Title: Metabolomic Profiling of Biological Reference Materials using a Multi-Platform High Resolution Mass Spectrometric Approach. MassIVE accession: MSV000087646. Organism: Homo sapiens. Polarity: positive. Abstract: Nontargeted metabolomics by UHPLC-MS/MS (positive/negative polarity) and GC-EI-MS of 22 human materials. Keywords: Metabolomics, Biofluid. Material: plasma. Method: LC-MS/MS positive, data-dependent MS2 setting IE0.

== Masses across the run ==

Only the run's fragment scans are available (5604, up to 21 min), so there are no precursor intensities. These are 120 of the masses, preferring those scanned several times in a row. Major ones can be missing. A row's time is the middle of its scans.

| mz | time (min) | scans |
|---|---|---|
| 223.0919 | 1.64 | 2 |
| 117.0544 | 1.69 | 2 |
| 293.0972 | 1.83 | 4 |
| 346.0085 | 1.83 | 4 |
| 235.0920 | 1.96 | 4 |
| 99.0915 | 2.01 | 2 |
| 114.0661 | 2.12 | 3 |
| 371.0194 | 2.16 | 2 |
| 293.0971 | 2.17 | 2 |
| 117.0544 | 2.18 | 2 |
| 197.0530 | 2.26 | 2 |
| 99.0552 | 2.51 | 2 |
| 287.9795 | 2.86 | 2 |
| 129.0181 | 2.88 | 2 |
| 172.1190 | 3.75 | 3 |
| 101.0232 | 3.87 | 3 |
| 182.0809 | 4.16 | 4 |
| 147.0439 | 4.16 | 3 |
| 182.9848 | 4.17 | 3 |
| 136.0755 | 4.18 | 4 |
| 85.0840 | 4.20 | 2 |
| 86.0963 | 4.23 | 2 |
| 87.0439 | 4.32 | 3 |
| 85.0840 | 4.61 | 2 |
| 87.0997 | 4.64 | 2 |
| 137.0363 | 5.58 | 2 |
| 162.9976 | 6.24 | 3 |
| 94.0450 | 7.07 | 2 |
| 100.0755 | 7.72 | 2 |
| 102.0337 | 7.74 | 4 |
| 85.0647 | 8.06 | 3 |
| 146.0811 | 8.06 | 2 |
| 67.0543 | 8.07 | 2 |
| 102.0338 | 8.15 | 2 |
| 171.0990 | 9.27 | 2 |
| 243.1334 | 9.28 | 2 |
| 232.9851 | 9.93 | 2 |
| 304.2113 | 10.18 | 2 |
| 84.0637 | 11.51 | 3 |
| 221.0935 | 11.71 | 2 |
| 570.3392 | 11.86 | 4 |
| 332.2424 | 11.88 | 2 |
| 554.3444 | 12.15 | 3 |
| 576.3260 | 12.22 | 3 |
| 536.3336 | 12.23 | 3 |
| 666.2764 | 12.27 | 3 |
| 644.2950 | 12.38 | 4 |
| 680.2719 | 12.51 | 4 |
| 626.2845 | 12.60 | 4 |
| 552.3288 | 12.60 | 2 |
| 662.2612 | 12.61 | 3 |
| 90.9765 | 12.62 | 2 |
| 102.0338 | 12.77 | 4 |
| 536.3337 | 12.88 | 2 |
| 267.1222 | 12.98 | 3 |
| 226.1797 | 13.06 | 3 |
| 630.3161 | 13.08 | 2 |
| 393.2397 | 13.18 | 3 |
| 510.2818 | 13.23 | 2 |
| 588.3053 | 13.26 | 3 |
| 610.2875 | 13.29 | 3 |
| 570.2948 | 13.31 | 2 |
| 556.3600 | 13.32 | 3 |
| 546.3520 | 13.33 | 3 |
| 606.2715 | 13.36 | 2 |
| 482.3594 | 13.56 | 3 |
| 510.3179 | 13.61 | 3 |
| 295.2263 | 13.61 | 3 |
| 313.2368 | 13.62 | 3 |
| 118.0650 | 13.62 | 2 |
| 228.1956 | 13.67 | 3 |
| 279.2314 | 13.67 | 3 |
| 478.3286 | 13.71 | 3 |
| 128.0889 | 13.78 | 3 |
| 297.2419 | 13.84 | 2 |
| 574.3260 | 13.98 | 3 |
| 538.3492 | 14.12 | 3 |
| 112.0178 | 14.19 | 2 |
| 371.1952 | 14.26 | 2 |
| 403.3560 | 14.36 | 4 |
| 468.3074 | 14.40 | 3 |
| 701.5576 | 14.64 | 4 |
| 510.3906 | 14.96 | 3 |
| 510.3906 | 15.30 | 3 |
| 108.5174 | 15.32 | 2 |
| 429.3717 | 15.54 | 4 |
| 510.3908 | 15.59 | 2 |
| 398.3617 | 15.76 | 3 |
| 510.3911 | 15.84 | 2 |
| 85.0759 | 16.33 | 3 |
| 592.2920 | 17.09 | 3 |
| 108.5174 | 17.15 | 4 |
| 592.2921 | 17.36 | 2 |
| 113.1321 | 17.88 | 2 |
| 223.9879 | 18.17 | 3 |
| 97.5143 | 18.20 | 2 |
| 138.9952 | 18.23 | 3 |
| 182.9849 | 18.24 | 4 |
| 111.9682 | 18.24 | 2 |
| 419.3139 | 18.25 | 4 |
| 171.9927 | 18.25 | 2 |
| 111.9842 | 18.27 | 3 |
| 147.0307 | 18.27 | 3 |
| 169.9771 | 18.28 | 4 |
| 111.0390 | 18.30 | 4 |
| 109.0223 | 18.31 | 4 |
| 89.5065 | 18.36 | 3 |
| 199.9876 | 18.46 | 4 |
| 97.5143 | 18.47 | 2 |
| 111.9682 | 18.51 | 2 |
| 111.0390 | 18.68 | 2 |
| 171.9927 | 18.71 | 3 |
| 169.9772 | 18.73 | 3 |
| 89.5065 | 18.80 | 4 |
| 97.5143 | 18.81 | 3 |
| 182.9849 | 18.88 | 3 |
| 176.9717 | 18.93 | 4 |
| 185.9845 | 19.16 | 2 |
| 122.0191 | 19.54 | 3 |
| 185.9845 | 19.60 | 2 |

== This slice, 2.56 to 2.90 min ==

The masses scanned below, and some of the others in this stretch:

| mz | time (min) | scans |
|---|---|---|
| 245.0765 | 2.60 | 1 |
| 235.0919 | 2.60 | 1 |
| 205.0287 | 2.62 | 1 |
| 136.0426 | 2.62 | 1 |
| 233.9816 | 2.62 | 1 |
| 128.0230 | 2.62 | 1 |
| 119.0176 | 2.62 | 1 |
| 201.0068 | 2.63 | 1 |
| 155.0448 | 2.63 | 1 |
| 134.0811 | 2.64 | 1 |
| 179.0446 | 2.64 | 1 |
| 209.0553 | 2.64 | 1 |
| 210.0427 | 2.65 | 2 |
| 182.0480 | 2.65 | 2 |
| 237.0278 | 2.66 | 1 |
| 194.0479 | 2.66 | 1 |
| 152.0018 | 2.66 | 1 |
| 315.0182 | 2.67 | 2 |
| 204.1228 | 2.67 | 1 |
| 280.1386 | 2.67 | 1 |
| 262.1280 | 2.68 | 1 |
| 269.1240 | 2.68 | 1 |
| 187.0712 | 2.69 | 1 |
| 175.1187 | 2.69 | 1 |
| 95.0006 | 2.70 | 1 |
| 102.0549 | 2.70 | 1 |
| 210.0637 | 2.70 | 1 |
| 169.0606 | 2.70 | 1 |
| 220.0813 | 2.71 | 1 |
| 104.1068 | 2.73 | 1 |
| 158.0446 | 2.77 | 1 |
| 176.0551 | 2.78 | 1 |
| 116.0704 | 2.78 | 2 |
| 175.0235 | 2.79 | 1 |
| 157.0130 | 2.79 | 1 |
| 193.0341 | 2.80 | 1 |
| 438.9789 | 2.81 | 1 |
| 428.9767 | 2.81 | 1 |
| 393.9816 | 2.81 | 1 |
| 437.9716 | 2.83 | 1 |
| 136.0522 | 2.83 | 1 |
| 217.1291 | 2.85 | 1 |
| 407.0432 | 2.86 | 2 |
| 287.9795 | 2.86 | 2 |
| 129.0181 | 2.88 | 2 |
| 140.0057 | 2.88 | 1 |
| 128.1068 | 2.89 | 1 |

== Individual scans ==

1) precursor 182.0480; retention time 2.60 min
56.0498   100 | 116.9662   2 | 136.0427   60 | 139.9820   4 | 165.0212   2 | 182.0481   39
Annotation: Composition C5H12NO4S+; not identified further. Class: Carboxylic acids and derivatives. May be an in-source fragment.

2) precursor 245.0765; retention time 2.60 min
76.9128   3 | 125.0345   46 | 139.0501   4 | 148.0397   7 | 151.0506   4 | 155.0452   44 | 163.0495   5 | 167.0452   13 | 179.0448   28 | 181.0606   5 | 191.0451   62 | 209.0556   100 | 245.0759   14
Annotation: [M+H]+, C9H12N2O6, OCC1OC(c2cnc(O)nc2O)C(O)C1O, Pseudouridine [level 2] Regioisomers cannot be ruled out by MS2.

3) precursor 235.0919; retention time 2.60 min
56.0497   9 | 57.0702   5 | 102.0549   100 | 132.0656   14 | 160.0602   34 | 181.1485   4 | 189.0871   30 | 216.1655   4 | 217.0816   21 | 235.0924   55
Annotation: Likely Ethylenediaminetriacetic acid, O=C(O)CNCCN(CC(=O)O)CC(=O)O (C8H14N2O6, [M+H]+). Class: Carboxylic acids and derivatives.
Candidates for C8H14N2O6 [M+H]+, with the chance of each: Ethylenediaminetriacetic acid, O=C(O)CNCCN(CC(=O)O)CC(=O)O: 0.70 | something else: 0.30

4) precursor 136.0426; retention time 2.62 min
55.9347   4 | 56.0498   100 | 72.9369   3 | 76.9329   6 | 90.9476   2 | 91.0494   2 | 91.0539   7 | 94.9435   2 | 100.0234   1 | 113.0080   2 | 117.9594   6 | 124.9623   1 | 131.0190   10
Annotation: Composition C4H10NO2S+; not identified further. May be an in-source fragment.

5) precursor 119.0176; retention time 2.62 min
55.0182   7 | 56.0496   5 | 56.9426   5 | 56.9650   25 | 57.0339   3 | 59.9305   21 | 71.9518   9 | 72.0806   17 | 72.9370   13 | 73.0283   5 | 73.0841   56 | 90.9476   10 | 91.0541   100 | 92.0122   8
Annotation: Fragments with one fitting formula: 73.0283 C3H5O2+, 55.0182 C3H3O+.

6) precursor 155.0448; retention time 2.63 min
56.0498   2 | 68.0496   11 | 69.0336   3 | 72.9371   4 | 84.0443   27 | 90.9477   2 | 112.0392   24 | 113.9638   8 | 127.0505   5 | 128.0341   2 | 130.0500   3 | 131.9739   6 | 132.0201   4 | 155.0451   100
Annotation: Composition C6H7N2O3+; not identified further.
Candidates for C6H6N2O3 [M+H]+, with the chance of each: 2-(2,4-dioxo-1H-pyrimidin-5-yl)acetaldehyde, O=CCc1c[nH]c(=O)[nH]c1=O: 0.11 | something else: 0.89

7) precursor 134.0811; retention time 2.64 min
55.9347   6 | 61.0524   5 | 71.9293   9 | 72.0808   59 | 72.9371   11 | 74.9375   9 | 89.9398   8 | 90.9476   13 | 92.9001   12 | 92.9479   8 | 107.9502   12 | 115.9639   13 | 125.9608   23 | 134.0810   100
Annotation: Composition C5H12NO3+; not identified further.

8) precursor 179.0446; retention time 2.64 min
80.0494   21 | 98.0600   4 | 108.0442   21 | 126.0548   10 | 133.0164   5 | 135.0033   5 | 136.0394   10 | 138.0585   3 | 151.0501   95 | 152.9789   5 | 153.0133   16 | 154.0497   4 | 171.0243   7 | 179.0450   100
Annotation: Composition C8H7N2O3+; not identified further.
Candidates, with the chance of each: 4-(2,4-dioxo-1H-pyrimidin-5-yl)but-3-enoic acid, O=C(O)CC=Cc1c[nH]c(=O)[nH]c1=O as [M+H-H2O]+: 0.15 | 3-(2,4-dioxo-1H-pyrimidin-5-yl)-2-methylprop-2-enoic acid, CC(=Cc1c[nH]c(=O)[nH]c1=O)C(=O)O as [M+H-H2O]+: 0.04 | 5-(2-furanylmethylidene)imidazolidine-2,4-dione, O=C1NC(=O)C(=Cc2ccco2)N1 as [M+H]+: 0.03 | something else: 0.78

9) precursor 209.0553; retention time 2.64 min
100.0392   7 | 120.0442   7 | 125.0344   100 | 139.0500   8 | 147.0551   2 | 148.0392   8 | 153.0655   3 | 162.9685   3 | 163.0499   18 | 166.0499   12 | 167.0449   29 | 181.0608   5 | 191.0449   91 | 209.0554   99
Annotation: Appears at about the same time as scan 2, and together they fit one molecule, C9H12N2O6, as [M+H]+ there and [M+H-2H2O]+ here. So this ion is probably C9H9N2O4+.

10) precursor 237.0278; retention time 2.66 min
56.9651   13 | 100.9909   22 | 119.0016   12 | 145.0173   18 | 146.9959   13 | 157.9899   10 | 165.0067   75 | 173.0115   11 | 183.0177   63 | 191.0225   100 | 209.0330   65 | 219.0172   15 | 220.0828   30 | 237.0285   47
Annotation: Reads as calcium adduct ion (CaC6H13O7+).

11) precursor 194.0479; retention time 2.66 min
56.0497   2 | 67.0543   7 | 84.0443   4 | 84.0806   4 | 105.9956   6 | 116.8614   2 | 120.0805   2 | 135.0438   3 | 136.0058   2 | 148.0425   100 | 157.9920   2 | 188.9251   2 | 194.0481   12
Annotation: Ion C6H12NO4S+, likely [M+H]+ of C6H11NO4S; structure open. Class: Carboxylic acids and derivatives.
Candidates for C6H11NO4S [M+H]+, with the chance of each: 2-amino-3-prop-2-enylsulfonylpropanoic acid, C=CCS(=O)(=O)CC(N)C(=O)O (in silico): 0.07 | 5-methyl-1,1-dioxo-1,4-thiazinane-3-carboxylic acid, CC1CS(=O)(=O)CC(C(=O)O)N1: 0.03 | something else: 0.90

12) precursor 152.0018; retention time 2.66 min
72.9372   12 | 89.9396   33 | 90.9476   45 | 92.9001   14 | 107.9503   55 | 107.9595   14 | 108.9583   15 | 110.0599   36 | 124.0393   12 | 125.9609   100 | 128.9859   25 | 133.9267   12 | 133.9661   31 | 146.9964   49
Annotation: Reads as inorganic or metal-containing ion.

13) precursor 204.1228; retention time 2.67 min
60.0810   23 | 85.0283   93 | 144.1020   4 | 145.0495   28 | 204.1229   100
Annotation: Composition C9H18NO4+; not identified further. Class: Carboxylic acids and derivatives.

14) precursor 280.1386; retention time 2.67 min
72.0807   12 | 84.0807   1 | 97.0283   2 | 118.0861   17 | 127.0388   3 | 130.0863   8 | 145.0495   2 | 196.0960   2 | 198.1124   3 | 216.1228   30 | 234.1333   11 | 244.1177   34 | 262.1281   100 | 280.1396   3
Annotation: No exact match. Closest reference: a known compound, CC(C)CC(NC(C=O)C(O)C(O)C(O)CO)C(=O)O ([M+H]+ 294.1547), shifted by -14.0157 (-CH2). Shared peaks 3, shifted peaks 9. Formula C11H21NO7, [M+H]+. The link is tentative.

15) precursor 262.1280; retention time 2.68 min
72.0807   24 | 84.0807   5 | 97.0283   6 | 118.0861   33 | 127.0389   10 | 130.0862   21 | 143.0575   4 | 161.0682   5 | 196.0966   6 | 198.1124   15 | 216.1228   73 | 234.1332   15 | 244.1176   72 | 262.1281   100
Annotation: Elutes with scan 14, and the two masses fit one molecule, C11H21NO7, as [M+H]+ there and [M+H-H2O]+ here. So this ion is probably C11H20NO6+.

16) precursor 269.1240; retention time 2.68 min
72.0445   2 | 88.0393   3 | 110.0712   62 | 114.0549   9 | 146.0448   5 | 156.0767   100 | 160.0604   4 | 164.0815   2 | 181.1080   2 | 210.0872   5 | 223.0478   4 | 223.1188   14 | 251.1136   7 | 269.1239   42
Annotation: N-Acetyl-L-carnosine, C11H16N4O4, [M+H]+, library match (level 2). SMILES CC(=O)NCCC(=O)NC(Cc1cnc[nH]1)C(=O)O

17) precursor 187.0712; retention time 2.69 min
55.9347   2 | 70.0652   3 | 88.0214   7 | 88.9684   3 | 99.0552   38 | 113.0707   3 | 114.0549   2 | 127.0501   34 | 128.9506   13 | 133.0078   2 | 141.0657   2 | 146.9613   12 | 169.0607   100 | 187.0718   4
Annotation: Ion C7H11N2O4+, likely [M+H]+ of C7H10N2O4; structure open.
Candidates for C7H10N2O4 [M+H]+, with the chance of each: aspartyl-alanyl-diketopiperazine, CC1NC(=O)C(CC(=O)O)NC1=O: 0.17 | something else: 0.83

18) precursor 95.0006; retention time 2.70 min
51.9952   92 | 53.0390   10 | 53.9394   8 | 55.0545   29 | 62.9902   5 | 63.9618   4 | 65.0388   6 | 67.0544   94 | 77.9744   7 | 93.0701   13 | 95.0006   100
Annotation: Composition CH4ClN2O+; not identified further.

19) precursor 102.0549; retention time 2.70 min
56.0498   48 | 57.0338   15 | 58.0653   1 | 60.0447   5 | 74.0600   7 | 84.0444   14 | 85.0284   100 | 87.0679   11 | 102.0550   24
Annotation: Composition C4H8NO2+; not identified further. May be an in-source fragment.

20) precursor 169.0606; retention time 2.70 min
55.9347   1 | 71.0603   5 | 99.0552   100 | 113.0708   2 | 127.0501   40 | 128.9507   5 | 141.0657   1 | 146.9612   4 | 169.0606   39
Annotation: Comes out with scan 17, and together they fit one molecule, C7H10N2O4, as [M+H]+ there and [M+H-H2O]+ here. That would make the ion C7H9N2O3+.

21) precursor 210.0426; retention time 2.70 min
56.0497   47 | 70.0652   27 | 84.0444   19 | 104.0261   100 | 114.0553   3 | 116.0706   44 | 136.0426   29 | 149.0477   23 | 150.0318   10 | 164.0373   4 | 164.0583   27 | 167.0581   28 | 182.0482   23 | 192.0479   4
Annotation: Ion C6H12NO5S+, likely [M+H]+ of C6H11NO5S; structure open.

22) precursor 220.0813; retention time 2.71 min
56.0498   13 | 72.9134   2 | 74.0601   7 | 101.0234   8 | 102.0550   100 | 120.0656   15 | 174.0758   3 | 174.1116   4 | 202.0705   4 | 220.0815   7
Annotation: Putatively O-succinyl-homoserine (C8H13NO6, [M+H]+): NC(CCOC(=O)CCC(=O)O)C(=O)O. Class: Carboxylic acids and derivatives.

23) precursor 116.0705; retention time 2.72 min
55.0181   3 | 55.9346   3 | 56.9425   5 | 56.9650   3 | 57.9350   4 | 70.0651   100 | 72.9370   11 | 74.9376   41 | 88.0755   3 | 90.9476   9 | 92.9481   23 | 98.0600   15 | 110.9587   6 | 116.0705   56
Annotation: Composition C5H10NO2+; not identified further. Class: Carboxylic acids and derivatives. May be an in-source fragment.

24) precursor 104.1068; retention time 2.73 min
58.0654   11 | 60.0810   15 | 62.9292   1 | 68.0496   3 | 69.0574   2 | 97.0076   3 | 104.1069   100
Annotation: [M]+ of C5H14NO; probably Choline, C[N+](C)(C)CCO or a near isomer. Class: Organonitrogen compounds.
Candidates for C5H14NO [M]+, with the chance of each: Choline, C[N+](C)(C)CCO: 0.47 | something else: 0.53

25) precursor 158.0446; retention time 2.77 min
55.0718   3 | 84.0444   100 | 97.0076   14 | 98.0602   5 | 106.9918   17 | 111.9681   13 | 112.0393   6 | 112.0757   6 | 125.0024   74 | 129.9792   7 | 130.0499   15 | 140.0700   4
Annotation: Composition C6H8NO4+; not identified further.

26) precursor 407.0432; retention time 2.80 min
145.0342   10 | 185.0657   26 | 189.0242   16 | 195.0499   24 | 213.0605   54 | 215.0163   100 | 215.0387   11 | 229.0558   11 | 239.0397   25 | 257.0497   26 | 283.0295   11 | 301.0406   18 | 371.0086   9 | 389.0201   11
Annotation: Likely Citric acid, O=C(O)CC(O)(CC(=O)O)C(=O)O (C6H8O7, [2M+Na]+). This ion alone may not settle the call.

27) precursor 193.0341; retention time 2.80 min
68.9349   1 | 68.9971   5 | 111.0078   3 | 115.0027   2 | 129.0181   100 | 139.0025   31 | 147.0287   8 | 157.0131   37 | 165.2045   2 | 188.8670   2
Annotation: Appears at about the same time as scan 26, and together they fit one molecule, C6H8O7, as [2M+Na]+ there and [M+H]+ here. Putatively Citric acid (C6H8O7, [M+H]+): O=C(O)CC(O)(CC(=O)O)C(=O)O Isomers are not excluded. (Carboxylic acids and derivatives)

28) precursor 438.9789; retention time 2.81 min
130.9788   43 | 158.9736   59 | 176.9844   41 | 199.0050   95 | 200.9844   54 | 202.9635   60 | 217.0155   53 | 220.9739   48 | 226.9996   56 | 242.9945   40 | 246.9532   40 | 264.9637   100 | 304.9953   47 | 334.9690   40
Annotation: Reads as inorganic or metal-containing ion.

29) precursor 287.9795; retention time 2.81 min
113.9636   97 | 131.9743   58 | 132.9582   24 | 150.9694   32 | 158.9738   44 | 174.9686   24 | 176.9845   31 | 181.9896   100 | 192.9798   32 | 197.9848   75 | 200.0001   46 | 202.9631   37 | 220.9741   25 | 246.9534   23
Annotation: Reads as inorganic or metal-containing ion.

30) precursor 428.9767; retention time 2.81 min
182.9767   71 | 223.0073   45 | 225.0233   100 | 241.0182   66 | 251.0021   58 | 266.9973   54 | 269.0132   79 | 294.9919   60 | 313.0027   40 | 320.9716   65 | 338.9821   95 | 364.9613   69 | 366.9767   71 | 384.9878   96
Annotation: Tentative formulas, best first: C17H11Cl2O9+ 0.79. Mass differences fit CO2 to 384.9878, CH2O2 + H2O to 364.9613.

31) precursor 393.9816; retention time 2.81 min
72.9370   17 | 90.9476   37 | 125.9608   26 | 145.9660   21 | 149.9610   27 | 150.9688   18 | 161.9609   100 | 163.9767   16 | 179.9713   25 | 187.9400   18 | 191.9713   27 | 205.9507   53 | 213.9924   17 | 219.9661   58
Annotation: Reads as inorganic or metal-containing ion.

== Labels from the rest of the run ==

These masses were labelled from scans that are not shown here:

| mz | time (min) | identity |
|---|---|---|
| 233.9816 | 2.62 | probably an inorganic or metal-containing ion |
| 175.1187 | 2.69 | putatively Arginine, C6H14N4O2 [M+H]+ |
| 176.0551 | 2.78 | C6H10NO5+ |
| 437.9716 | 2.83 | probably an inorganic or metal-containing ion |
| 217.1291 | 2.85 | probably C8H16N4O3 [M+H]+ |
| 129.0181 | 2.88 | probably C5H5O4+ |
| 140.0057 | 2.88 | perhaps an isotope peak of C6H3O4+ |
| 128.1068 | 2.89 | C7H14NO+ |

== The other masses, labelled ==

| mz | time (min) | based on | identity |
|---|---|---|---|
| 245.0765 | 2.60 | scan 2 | putatively Pseudouridine, C9H12N2O6 [M+H]+ |
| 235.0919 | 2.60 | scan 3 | likely Ethylenediaminetriacetic acid, C8H14N2O6 [M+H]+ |
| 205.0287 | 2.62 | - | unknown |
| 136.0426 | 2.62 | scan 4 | C4H10NO2S+ |
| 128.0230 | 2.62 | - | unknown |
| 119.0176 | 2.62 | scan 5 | unknown |
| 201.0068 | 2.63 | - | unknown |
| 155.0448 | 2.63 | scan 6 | C6H7N2O3+ |
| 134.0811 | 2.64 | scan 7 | probably C5H12NO3+ |
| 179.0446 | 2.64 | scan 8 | C8H7N2O3+ |
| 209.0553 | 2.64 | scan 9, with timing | probably [M+H-2H2O]+ of the molecule that gives 245.0765 (putatively Pseudouridine) |
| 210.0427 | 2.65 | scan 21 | probably C6H11NO5S [M+H]+ |
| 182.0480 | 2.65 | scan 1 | C5H12NO4S+ |
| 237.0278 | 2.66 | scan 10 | probably a calcium adduct ion |
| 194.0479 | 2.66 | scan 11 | probably C6H11NO4S [M+H]+ |
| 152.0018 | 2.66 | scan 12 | probably an inorganic or metal-containing ion |
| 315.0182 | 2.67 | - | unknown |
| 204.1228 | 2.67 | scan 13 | C9H18NO4+ |
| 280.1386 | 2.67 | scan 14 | probably C11H21NO7 [M+H]+ |
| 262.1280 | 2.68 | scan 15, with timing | probably [M+H-H2O]+ of the molecule that gives 280.1386 (C11H21NO7) |
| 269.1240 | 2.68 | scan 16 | putatively N-Acetyl-L-carnosine, C11H16N4O4 [M+H]+ |
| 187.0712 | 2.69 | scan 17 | probably C7H10N2O4 [M+H]+ |
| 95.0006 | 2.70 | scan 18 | probably CH4ClN2O+ |
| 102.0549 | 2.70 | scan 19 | C4H8NO2+ |
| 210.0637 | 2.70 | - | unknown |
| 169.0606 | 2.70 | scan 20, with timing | probably [M+H-H2O]+ of the molecule that gives 187.0712 (C7H10N2O4) |
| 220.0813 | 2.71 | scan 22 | putatively O-succinyl-homoserine, C8H13NO6 [M+H]+ |
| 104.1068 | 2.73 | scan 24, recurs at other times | likely Choline or an isomer, C5H14NO [M]+ (perhaps background, or a peak's tail) |
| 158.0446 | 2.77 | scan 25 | probably C6H8NO4+ |
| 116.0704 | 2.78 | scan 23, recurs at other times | C5H10NO2+ (perhaps background, or a peak's tail) |
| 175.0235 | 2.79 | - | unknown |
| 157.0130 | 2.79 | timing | probably [M+H-2H2O]+ of the molecule that gives 193.0341 (putatively Citric acid) |
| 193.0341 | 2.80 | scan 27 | putatively Citric acid, C6H8O7 [M+H]+ |
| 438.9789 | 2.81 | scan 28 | probably an inorganic or metal-containing ion |
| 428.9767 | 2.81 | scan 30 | unknown |
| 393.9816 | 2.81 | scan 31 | probably an inorganic or metal-containing ion |
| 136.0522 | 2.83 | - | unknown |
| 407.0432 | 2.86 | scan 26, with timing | probably [2M+Na]+ of the molecule that gives 193.0341 (putatively Citric acid) |
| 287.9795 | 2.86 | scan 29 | probably an inorganic or metal-containing ion |

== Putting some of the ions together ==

- At 2.60 min, 2 masses probably come from one molecule, putatively Pseudouridine (C9H12N2O6): 245.0765 [M+H]+ and 209.0553 [M+H-2H2O]+.
- At 2.67 min, 2 masses probably come from one molecule, C11H21NO7: 280.1386 [M+H]+ and 262.1280 [M+H-H2O]+.
- At 2.69 min, 2 masses probably come from one molecule, C7H10N2O4: 187.0712 [M+H]+ and 169.0606 [M+H-H2O]+.
- At 2.80 min, 3 masses probably come from one molecule, putatively Citric acid (C6H8O7): 193.0341 [M+H]+, 157.0130 [M+H-2H2O]+ and 407.0432 [2M+Na]+.